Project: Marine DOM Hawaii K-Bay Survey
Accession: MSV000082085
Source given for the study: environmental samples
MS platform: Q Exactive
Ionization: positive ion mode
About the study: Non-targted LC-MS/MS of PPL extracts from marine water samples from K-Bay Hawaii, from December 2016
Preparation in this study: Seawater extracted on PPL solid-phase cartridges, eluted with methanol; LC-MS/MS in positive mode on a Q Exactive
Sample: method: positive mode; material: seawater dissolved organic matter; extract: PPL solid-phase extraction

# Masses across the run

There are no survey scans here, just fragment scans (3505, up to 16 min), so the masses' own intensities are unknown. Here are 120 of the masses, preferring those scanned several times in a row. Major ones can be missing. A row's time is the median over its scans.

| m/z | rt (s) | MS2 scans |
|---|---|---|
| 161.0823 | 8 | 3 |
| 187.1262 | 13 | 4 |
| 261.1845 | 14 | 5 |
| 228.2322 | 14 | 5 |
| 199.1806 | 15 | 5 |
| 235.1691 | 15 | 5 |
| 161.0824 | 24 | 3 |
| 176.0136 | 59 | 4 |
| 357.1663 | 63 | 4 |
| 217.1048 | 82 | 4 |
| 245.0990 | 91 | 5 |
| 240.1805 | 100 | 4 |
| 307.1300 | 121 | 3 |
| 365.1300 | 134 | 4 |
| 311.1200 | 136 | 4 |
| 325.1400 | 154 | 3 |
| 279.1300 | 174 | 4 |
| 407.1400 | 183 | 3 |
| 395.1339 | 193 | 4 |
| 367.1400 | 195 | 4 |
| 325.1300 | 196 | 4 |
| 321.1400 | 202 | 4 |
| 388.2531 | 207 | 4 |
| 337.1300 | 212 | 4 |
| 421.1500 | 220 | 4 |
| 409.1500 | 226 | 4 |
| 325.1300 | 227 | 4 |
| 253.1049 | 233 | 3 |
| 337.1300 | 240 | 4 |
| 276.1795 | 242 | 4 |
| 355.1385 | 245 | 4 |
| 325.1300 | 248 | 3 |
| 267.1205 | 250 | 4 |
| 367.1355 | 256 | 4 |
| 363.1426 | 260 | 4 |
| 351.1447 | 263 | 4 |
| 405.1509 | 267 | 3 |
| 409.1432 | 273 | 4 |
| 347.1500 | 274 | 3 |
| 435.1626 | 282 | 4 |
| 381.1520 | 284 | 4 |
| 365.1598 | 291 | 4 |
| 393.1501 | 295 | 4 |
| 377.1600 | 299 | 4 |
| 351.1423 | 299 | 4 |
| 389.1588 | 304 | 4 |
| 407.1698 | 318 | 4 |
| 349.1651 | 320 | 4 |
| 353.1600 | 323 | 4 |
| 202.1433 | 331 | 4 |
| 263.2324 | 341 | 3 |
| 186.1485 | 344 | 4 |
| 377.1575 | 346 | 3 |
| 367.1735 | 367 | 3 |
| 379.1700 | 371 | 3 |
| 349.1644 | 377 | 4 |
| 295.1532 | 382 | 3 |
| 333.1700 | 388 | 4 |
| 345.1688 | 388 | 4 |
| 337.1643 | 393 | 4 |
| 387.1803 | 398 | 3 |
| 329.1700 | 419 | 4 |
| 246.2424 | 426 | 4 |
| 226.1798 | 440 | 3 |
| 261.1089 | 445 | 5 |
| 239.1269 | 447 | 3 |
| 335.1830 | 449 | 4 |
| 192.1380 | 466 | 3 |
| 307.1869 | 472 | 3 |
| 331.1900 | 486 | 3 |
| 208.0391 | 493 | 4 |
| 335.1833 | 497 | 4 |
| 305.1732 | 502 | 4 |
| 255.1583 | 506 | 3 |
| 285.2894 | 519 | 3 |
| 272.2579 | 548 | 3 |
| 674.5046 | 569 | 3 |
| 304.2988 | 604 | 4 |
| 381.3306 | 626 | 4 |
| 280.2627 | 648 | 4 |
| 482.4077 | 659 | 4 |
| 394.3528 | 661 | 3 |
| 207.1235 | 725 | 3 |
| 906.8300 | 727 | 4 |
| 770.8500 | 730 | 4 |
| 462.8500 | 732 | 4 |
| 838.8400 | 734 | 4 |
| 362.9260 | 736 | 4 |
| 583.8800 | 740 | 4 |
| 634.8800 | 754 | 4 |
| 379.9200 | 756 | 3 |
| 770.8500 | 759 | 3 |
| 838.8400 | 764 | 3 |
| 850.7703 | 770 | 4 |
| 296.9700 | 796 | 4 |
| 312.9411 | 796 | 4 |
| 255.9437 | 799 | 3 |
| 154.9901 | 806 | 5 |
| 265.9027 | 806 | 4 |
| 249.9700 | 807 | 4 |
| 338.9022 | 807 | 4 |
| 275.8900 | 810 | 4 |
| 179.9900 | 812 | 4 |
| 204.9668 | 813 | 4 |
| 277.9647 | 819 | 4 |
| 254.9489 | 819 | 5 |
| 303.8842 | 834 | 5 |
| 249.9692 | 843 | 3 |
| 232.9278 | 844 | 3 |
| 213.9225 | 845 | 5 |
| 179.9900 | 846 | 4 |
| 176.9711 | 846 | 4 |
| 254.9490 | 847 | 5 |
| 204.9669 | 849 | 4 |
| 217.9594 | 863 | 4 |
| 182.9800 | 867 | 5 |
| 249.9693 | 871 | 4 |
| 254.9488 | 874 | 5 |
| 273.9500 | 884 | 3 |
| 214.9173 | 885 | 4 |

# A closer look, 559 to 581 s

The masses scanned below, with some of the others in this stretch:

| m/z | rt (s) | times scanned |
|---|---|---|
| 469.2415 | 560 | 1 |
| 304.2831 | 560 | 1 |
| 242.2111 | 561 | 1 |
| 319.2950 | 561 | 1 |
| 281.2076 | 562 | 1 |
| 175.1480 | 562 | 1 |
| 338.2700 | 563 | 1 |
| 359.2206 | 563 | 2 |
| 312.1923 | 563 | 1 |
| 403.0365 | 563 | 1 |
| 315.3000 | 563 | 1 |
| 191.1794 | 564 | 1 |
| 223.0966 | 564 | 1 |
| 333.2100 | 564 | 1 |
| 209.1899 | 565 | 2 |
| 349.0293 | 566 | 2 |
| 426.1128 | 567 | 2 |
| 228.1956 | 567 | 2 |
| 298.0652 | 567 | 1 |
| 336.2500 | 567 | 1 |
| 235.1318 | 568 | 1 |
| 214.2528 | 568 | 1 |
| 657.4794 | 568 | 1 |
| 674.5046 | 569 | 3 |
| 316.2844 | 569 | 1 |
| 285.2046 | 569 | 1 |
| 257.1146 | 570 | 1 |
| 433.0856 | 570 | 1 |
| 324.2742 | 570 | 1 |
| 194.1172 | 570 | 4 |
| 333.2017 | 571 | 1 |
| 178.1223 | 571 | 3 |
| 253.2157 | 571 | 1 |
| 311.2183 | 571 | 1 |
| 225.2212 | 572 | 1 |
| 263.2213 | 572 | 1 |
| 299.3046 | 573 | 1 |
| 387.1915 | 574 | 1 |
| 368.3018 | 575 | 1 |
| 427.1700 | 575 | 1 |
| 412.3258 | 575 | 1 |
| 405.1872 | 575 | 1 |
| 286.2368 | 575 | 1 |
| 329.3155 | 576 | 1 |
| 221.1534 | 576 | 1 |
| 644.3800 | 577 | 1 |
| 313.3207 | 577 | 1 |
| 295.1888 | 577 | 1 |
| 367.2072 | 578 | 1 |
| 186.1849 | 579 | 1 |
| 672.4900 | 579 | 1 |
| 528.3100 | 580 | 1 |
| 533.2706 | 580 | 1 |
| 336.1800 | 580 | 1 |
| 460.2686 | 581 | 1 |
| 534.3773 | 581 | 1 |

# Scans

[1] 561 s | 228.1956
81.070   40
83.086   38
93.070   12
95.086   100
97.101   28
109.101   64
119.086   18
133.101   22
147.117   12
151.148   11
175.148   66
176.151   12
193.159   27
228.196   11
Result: Ion formula C13H26NO2+; adduct and structure open. Confidence 1.00. Class: Fatty Acyls.
Fragment ions: 81.070 C6H9+; 83.086 C6H11+; 93.070 C7H9+; 95.086 C7H11+; 97.101 C7H13+; 109.101 C8H13+; 119.086 C9H11+; 133.101 C10H13+; 147.117 C11H15+; 151.148 C11H19+; 175.148 C13H19+; 193.159 C13H21O+; 228.196 C13H26NO2+ precursor

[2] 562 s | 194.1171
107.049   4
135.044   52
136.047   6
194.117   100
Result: Ion formula C11H16NO2+; adduct and structure open. Confidence 0.99.
Fragment ions: 107.049 C7H7O+; 135.044 C8H7O2+; 194.117 C11H16NO2+ precursor

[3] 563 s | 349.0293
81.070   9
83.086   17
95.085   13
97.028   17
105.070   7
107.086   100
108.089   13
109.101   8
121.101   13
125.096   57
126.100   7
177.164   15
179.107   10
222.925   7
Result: Fragments with one fitting formula: 121.101 C9H13+, 109.101 C8H13+, 107.086 C8H11+, 105.070 C8H9+, 95.085 C7H11+, 83.086 C6H11+, 81.070 C6H9+. No confident formula. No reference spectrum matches.

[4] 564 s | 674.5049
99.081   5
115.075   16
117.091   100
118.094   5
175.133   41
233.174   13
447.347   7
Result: [M+NH4]+ of C33H68O12, probably PPG (11), CC(O)COC(C)COC(C)COC(C)COC(C)COC(C)COC(C)COC(C)COC(C)COC(C)COC(C)CO. Confidence 0.70. Class: Organooxygen compounds.
Fragment ions: 99.081 C6H11O+; 115.075 C6H11O2+; 117.091 C6H13O2+; 175.133 C9H19O3+; 233.174 C12H25O4+
Candidates for C33H68O12 [M+NH4]+, with the chance of each: 0.70 PPG (11), CC(O)COC(C)COC(C)COC(C)COC(C)COC(C)COC(C)COC(C)COC(C)COC(C)COC(C)CO; 0.30 other

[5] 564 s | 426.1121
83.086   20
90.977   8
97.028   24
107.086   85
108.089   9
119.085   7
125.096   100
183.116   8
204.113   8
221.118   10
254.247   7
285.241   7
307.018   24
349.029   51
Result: Fragments with one fitting formula: 119.085 C9H11+, 107.086 C8H11+, 83.086 C6H11+. No confident formula. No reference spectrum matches.

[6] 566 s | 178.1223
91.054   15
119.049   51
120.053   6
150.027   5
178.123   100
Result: Ion formula C11H16NO+; adduct and structure open. Confidence 1.00.
Fragment ions: 91.054 C7H7+; 119.049 C8H7O+; 178.123 C11H16NO+ precursor
Candidates for C11H16NO [M]+, with the chance of each: 0.51 trimethyl(phenacyl)azanium, C[N+](C)(C)CC(=O)c1ccccc1; 0.49 other

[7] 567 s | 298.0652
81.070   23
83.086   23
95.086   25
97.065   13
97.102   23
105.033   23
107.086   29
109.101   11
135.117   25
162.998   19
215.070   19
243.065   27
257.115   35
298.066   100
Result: Fragments with one fitting formula: 97.102 C7H13+, 95.086 C7H11+, 83.086 C6H11+, 81.070 C6H9+. No confident formula. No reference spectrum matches.

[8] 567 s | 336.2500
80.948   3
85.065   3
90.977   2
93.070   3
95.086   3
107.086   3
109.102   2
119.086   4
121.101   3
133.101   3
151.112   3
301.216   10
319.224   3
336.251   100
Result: Precursor loses NH3 to 319.224. Fragments with one fitting formula: 133.101 C10H13+, 121.101 C9H13+, 119.086 C9H11+, 109.102 C8H13+, 107.086 C8H11+, 95.086 C7H11+, 93.070 C7H9+. No confident formula. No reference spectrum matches.

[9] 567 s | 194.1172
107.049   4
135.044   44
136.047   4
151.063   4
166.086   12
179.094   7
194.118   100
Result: Ion formula C11H16NO2+; adduct and structure open. Confidence 1.00.
Fragment ions: 107.049 C7H7O+; 135.044 C8H7O2+; 166.086 C9H12NO2+; 179.094 C10H13NO2+•; 194.118 C11H16NO2+ precursor
Candidates, with the chance of each: 0.24 Ethyl 4-(dimethylamino)benzoate, CCOC(=O)c1ccc(N(C)C)cc1 as [M+H]+; 0.07 2-ethoxy-4-[1-hydroxy-2-(methylamino)ethyl]phenol, CCOc1cc(C(O)CNC)ccc1O as [M+H-H2O]+; 0.69 other

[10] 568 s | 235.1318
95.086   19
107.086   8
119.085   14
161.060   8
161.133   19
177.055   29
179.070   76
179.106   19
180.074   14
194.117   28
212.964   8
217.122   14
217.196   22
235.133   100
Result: Tentative composition C14H19O3+. Confidence 0.87.
Fragment ions: 95.086 C7H11+; 107.086 C8H11+; 119.085 C9H11+; 161.060 C10H9O2+; 161.133 C12H17+; 177.055 C10H9O3+; 179.070 C10H11O3+; 179.106 C11H15O2+; 217.122 C14H17O2+; 235.133 C14H19O3+ precursor

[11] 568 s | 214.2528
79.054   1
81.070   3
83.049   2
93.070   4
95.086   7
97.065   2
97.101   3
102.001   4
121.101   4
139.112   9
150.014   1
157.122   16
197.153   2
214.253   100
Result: Tentative composition C14H32N+. A better scan would help confirm this.

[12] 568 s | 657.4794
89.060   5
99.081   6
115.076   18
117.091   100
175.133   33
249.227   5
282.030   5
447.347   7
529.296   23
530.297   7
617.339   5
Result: Appears at about the same time as scan 4, and together they fit one molecule, C33H68O12, as [M+NH4]+ there and [M+H]+ here. [M+H]+ of C33H68O12, probably PPG (11), CC(O)COC(C)COC(C)COC(C)COC(C)COC(C)COC(C)COC(C)COC(C)COC(C)COC(C)CO. Confidence 0.85.
Fragment ions: 89.060 C4H9O2+; 99.081 C6H11O+; 115.076 C6H11O2+; 117.091 C6H13O2+; 175.133 C9H19O3+
Candidates for C33H68O12 [M+H]+, with the chance of each: 0.85 PPG (11), CC(O)COC(C)COC(C)COC(C)COC(C)COC(C)COC(C)COC(C)COC(C)COC(C)COC(C)CO; 0.15 other

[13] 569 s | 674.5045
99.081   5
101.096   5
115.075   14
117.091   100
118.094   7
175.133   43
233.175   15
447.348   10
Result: [M+NH4]+ of C33H68O12, probably PPG (11), CC(O)COC(C)COC(C)COC(C)COC(C)COC(C)COC(C)COC(C)COC(C)COC(C)COC(C)CO. Confidence 0.71. Class: Organooxygen compounds.
Fragment ions: 99.081 C6H11O+; 101.096 C6H13O+; 115.075 C6H11O2+; 117.091 C6H13O2+; 175.133 C9H19O3+; 233.175 C12H25O4+
Candidates for C33H68O12 [M+NH4]+, with the chance of each: 0.71 PPG (11), CC(O)COC(C)COC(C)COC(C)COC(C)COC(C)COC(C)COC(C)COC(C)COC(C)COC(C)CO; 0.29 other

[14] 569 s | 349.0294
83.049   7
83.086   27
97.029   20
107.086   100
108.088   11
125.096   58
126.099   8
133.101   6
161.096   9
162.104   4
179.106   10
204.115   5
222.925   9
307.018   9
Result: Fragments with one fitting formula: 133.101 C10H13+, 107.086 C8H11+, 83.086 C6H11+. Formula candidates: C14H14BrN4O2+, score 0.21. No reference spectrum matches.

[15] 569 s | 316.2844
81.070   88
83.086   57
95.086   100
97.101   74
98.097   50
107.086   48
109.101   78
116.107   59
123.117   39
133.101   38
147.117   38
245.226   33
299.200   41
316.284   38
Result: Ion formula C18H38NO3+; adduct and structure open. Confidence 1.00.
Fragment ions: 81.070 C6H9+; 83.086 C6H11+; 95.086 C7H11+; 97.101 C7H13+; 107.086 C8H11+; 109.101 C8H13+; 123.117 C9H15+; 133.101 C10H13+; 147.117 C11H15+; 245.226 C18H29+; 316.284 C18H38NO3+ precursor

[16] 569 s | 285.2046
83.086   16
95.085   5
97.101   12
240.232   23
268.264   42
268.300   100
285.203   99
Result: Fragments with one fitting formula: 97.101 C7H13+, 83.086 C6H11+. No confident formula. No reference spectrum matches.

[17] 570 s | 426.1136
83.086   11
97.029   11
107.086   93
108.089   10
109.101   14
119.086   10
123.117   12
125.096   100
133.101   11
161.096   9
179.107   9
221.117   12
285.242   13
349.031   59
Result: Fragments with one fitting formula: 133.101 C10H13+, 123.117 C9H15+, 119.086 C9H11+, 109.101 C8H13+, 107.086 C8H11+, 83.086 C6H11+. Formula candidates: C17H20N3O10+, score 0.21. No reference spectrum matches.

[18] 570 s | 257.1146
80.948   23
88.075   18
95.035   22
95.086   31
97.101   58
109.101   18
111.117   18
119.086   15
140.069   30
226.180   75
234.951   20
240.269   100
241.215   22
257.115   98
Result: Tentative composition C14H18NaO3+. This ion alone may not settle the call.

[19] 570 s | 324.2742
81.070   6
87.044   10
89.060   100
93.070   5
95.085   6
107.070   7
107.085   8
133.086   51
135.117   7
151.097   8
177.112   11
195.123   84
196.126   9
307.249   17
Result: [M+NH4]+ of C16H34O5, probably CCCCCCCCOCCOCCOCCOCCO. Confidence 0.70. Class: Organooxygen compounds.
Fragment ions: 81.070 C6H9+; 87.044 C4H7O2+; 89.060 C4H9O2+; 93.070 C7H9+; 95.085 C7H11+; 107.070 C4H11O3+; 107.085 C8H11+; 133.086 C6H13O3+; 135.117 C10H15+; 151.097 C6H15O4+; 177.112 C8H17O4+; 195.123 C8H19O5+; 307.249 C16H35O5+
Candidates for C16H34O5 [M+NH4]+, with the chance of each: 0.70 CCCCCCCCOCCOCCOCCOCCO; 0.30 other

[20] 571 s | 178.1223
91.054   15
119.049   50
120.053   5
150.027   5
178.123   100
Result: Ion formula C11H16NO+; adduct and structure open. Confidence 1.00.
Fragment ions: 91.054 C7H7+; 119.049 C8H7O+; 178.123 C11H16NO+ precursor
Candidates for C11H16NO [M]+, with the chance of each: 0.51 trimethyl(phenacyl)azanium, C[N+](C)(C)CC(=O)c1ccccc1; 0.49 other

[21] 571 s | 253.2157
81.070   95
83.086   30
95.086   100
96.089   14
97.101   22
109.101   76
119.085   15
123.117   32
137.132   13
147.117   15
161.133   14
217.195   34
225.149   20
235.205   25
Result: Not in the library, but it fragments like FA 20:2 offset by -56.0626 = -C4H8. So [M+H]+ of C16H28O2. Probably C4H8 fewer (shorter chain); the site is not known. The formula is firmer than the structure.
Fragment ions: 81.070 C6H9+; 83.086 C6H11+; 95.086 C7H11+; 97.101 C7H13+; 109.101 C8H13+; 119.085 C9H11+; 123.117 C9H15+; 137.132 C10H17+; 217.195 C16H25+; 235.205 C16H27O+

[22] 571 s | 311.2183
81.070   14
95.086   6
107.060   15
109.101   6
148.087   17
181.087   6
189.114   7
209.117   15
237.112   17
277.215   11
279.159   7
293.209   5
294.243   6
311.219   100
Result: Precursor loses H2O to 293.209. Fragments with one fitting formula: 109.101 C8H13+, 107.060 C6H7N2+, 95.086 C7H11+, 81.070 C6H9+. No confident formula. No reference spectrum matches.

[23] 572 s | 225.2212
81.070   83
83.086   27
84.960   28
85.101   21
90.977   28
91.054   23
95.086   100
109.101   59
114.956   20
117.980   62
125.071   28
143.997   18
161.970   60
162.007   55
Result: Tentative composition C15H29O+. This spectrum alone may not be enough to confirm it.

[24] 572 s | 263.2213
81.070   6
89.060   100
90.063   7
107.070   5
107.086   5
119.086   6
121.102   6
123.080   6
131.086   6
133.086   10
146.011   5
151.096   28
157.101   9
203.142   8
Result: [M+H]+ of C14H30O4, probably 2-[2-(2-octoxyethoxy)ethoxy]ethanol, CCCCCCCCOCCOCCOCCO. Confidence 0.74. Class: Organooxygen compounds.
Fragment ions: 81.070 C6H9+; 107.070 C4H11O3+; 107.086 C8H11+; 119.086 C9H11+; 121.102 C9H13+; 123.080 C8H11O+; 151.096 C6H15O4+
Candidates for C14H30O4 [M+H]+, with the chance of each: 0.74 2-[2-(2-octoxyethoxy)ethoxy]ethanol, CCCCCCCCOCCOCCOCCO; 0.03 2-[2-[2-(2-ethylhexoxy)ethoxy]ethoxy]ethanol, CCCCC(CC)COCCOCCOCCO; 0.23 other

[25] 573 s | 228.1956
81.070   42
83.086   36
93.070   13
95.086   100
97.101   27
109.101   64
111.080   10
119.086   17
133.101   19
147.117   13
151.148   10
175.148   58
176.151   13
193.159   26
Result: Ion formula C13H26NO2+; adduct and structure open. Confidence 1.00. Class: Fatty Acyls.
Fragment ions: 81.070 C6H9+; 83.086 C6H11+; 93.070 C7H9+; 95.086 C7H11+; 97.101 C7H13+; 109.101 C8H13+; 111.080 C7H11O+; 119.086 C9H11+; 133.101 C10H13+; 147.117 C11H15+; 151.148 C11H19+; 175.148 C13H19+; 193.159 C13H21O+

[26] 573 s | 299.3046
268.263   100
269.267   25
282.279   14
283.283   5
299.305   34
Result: Tentatively N-[3-(methylamino)propyl]tetradecanamide, CCCCCCCCCCCCCC(=O)NCCCNC or a related isomer (C18H38N2O, [M+H]+). Confidence 0.50.
Fragment ions: 268.263 C17H34NO+; 282.279 C18H36NO+; 299.305 C18H39N2O+ precursor

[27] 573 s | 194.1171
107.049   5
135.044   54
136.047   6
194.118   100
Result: Ion formula C11H16NO2+; adduct and structure open. Confidence 0.99.
Fragment ions: 107.049 C7H7O+; 135.044 C8H7O2+; 194.118 C11H16NO2+ precursor

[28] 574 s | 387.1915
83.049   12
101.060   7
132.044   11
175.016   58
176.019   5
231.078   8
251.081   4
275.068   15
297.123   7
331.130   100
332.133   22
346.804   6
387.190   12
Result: Tentative composition C19H32O6P+. Confidence 0.66.
Fragment ions: 83.049 C5H7O+; 101.060 C5H9O2+; 175.016 C6H8O4P+; 231.078 C10H16O4P+; 275.068 C11H16O6P+; 331.130 C15H24O6P+; 387.190 C19H32O6P+ precursor
Candidates for C19H31O6P [M+H]+, with the chance of each: 0.18 CC(C)(C)c1ccc(OP2(=O)OCC(CO)(CO)CO2)c(C(C)(C)C)c1 (in silico); 0.82 other

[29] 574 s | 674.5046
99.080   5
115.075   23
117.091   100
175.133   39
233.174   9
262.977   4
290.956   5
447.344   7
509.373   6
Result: [M+NH4]+ of C33H68O12, probably PPG (11), CC(O)COC(C)COC(C)COC(C)COC(C)COC(C)COC(C)COC(C)COC(C)COC(C)COC(C)CO. Confidence 0.70.
Fragment ions: 99.080 C6H11O+; 115.075 C6H11O2+; 117.091 C6H13O2+; 175.133 C9H19O3+; 233.174 C12H25O4+
Candidates for C33H68O12 [M+NH4]+, with the chance of each: 0.70 PPG (11), CC(O)COC(C)COC(C)COC(C)COC(C)COC(C)COC(C)COC(C)COC(C)COC(C)COC(C)CO; 0.30 other

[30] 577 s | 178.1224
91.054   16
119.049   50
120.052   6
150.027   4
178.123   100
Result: Ion formula C11H16NO+; adduct and structure open. Confidence 1.00.
Fragment ions: 91.054 C7H7+; 119.049 C8H7O+; 178.123 C11H16NO+ precursor

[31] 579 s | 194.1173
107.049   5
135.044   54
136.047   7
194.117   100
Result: Ion formula C11H16NO2+; adduct and structure open. Confidence 0.99.
Fragment ions: 107.049 C7H7O+; 135.044 C8H7O2+; 194.117 C11H16NO2+ precursor

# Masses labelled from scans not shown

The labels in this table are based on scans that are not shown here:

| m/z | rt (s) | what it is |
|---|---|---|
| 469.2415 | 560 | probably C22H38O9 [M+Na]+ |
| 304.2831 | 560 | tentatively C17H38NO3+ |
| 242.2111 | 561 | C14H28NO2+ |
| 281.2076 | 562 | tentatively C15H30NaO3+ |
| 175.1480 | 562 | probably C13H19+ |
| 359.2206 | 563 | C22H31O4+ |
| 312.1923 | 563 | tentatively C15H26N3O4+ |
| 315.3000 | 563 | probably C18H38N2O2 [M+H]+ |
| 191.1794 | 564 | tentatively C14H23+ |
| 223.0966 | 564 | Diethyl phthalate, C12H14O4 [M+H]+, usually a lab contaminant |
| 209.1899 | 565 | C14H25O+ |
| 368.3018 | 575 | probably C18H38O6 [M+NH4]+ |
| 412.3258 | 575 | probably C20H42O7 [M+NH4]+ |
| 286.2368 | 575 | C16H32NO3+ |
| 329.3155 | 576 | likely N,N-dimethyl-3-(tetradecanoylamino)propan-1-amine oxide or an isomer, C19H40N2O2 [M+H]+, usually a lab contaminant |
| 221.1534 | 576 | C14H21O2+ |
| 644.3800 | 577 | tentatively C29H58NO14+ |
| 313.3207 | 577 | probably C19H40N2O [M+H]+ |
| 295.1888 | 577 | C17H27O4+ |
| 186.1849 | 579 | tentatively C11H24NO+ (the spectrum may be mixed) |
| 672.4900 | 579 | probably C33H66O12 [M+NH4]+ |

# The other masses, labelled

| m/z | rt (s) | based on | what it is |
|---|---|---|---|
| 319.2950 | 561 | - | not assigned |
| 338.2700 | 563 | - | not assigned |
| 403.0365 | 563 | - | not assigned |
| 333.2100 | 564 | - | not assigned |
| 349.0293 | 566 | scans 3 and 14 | not assigned |
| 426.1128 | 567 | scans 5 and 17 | not assigned |
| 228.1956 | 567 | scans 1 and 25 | C13H26NO2+ |
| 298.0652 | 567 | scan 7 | not assigned |
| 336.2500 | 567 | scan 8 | not assigned |
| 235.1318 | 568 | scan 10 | tentatively C14H19O3+ |
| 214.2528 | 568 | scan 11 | tentatively C14H32N+ |
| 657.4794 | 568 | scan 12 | likely PPG (11), C33H68O12 [M+H]+, usually a lab contaminant |
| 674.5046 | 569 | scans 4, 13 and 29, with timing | probably [M+NH4]+ of the molecule that gives 657.4794 (likely PPG (11)), usually a lab contaminant |
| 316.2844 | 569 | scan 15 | C18H38NO3+ |
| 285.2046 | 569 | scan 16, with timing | probably [M+Na]+ of the molecule that gives 263.2213 (likely 2-[2-(2-octoxyethoxy)ethoxy]ethanol), usually a lab contaminant |
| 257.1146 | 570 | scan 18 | tentatively C14H18NaO3+ |
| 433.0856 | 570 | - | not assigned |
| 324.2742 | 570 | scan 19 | likely CCCCCCCCOCCOCCOCCOCCO, C16H34O5 [M+NH4]+, usually a lab contaminant |
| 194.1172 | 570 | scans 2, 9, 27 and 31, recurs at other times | C11H16NO2+ (perhaps background, or a peak's tail) |
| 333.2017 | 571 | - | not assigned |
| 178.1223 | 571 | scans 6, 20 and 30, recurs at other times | C11H16NO+ (perhaps background, or a peak's tail) |
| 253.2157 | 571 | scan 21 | probably C16H28O2 [M+H]+ |
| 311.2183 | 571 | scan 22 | not assigned |
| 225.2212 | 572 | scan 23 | tentatively C15H29O+ |
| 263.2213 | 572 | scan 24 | likely 2-[2-(2-octoxyethoxy)ethoxy]ethanol, C14H30O4 [M+H]+, usually a lab contaminant |
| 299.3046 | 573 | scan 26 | tentatively N-[3-(methylamino)propyl]tetradecanamide or an isomer, C18H38N2O [M+H]+, usually a lab contaminant |
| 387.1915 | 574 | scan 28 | tentatively C19H32O6P+ |
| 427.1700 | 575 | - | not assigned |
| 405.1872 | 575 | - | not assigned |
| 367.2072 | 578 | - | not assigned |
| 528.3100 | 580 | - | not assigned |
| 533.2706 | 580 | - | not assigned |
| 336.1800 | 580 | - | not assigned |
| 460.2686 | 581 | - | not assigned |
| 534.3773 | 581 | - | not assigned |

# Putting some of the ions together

- At 568 s, 2 masses probably come from one molecule, likely PPG (11) (C33H68O12), usually a lab contaminant: 657.4794 [M+H]+ and 674.5046 [M+NH4]+.
- At 572 s, 2 masses probably come from one molecule, likely 2-[2-(2-octoxyethoxy)ethoxy]ethanol (C14H30O4), usually a lab contaminant: 263.2213 [M+H]+ and 285.2046 [M+Na]+.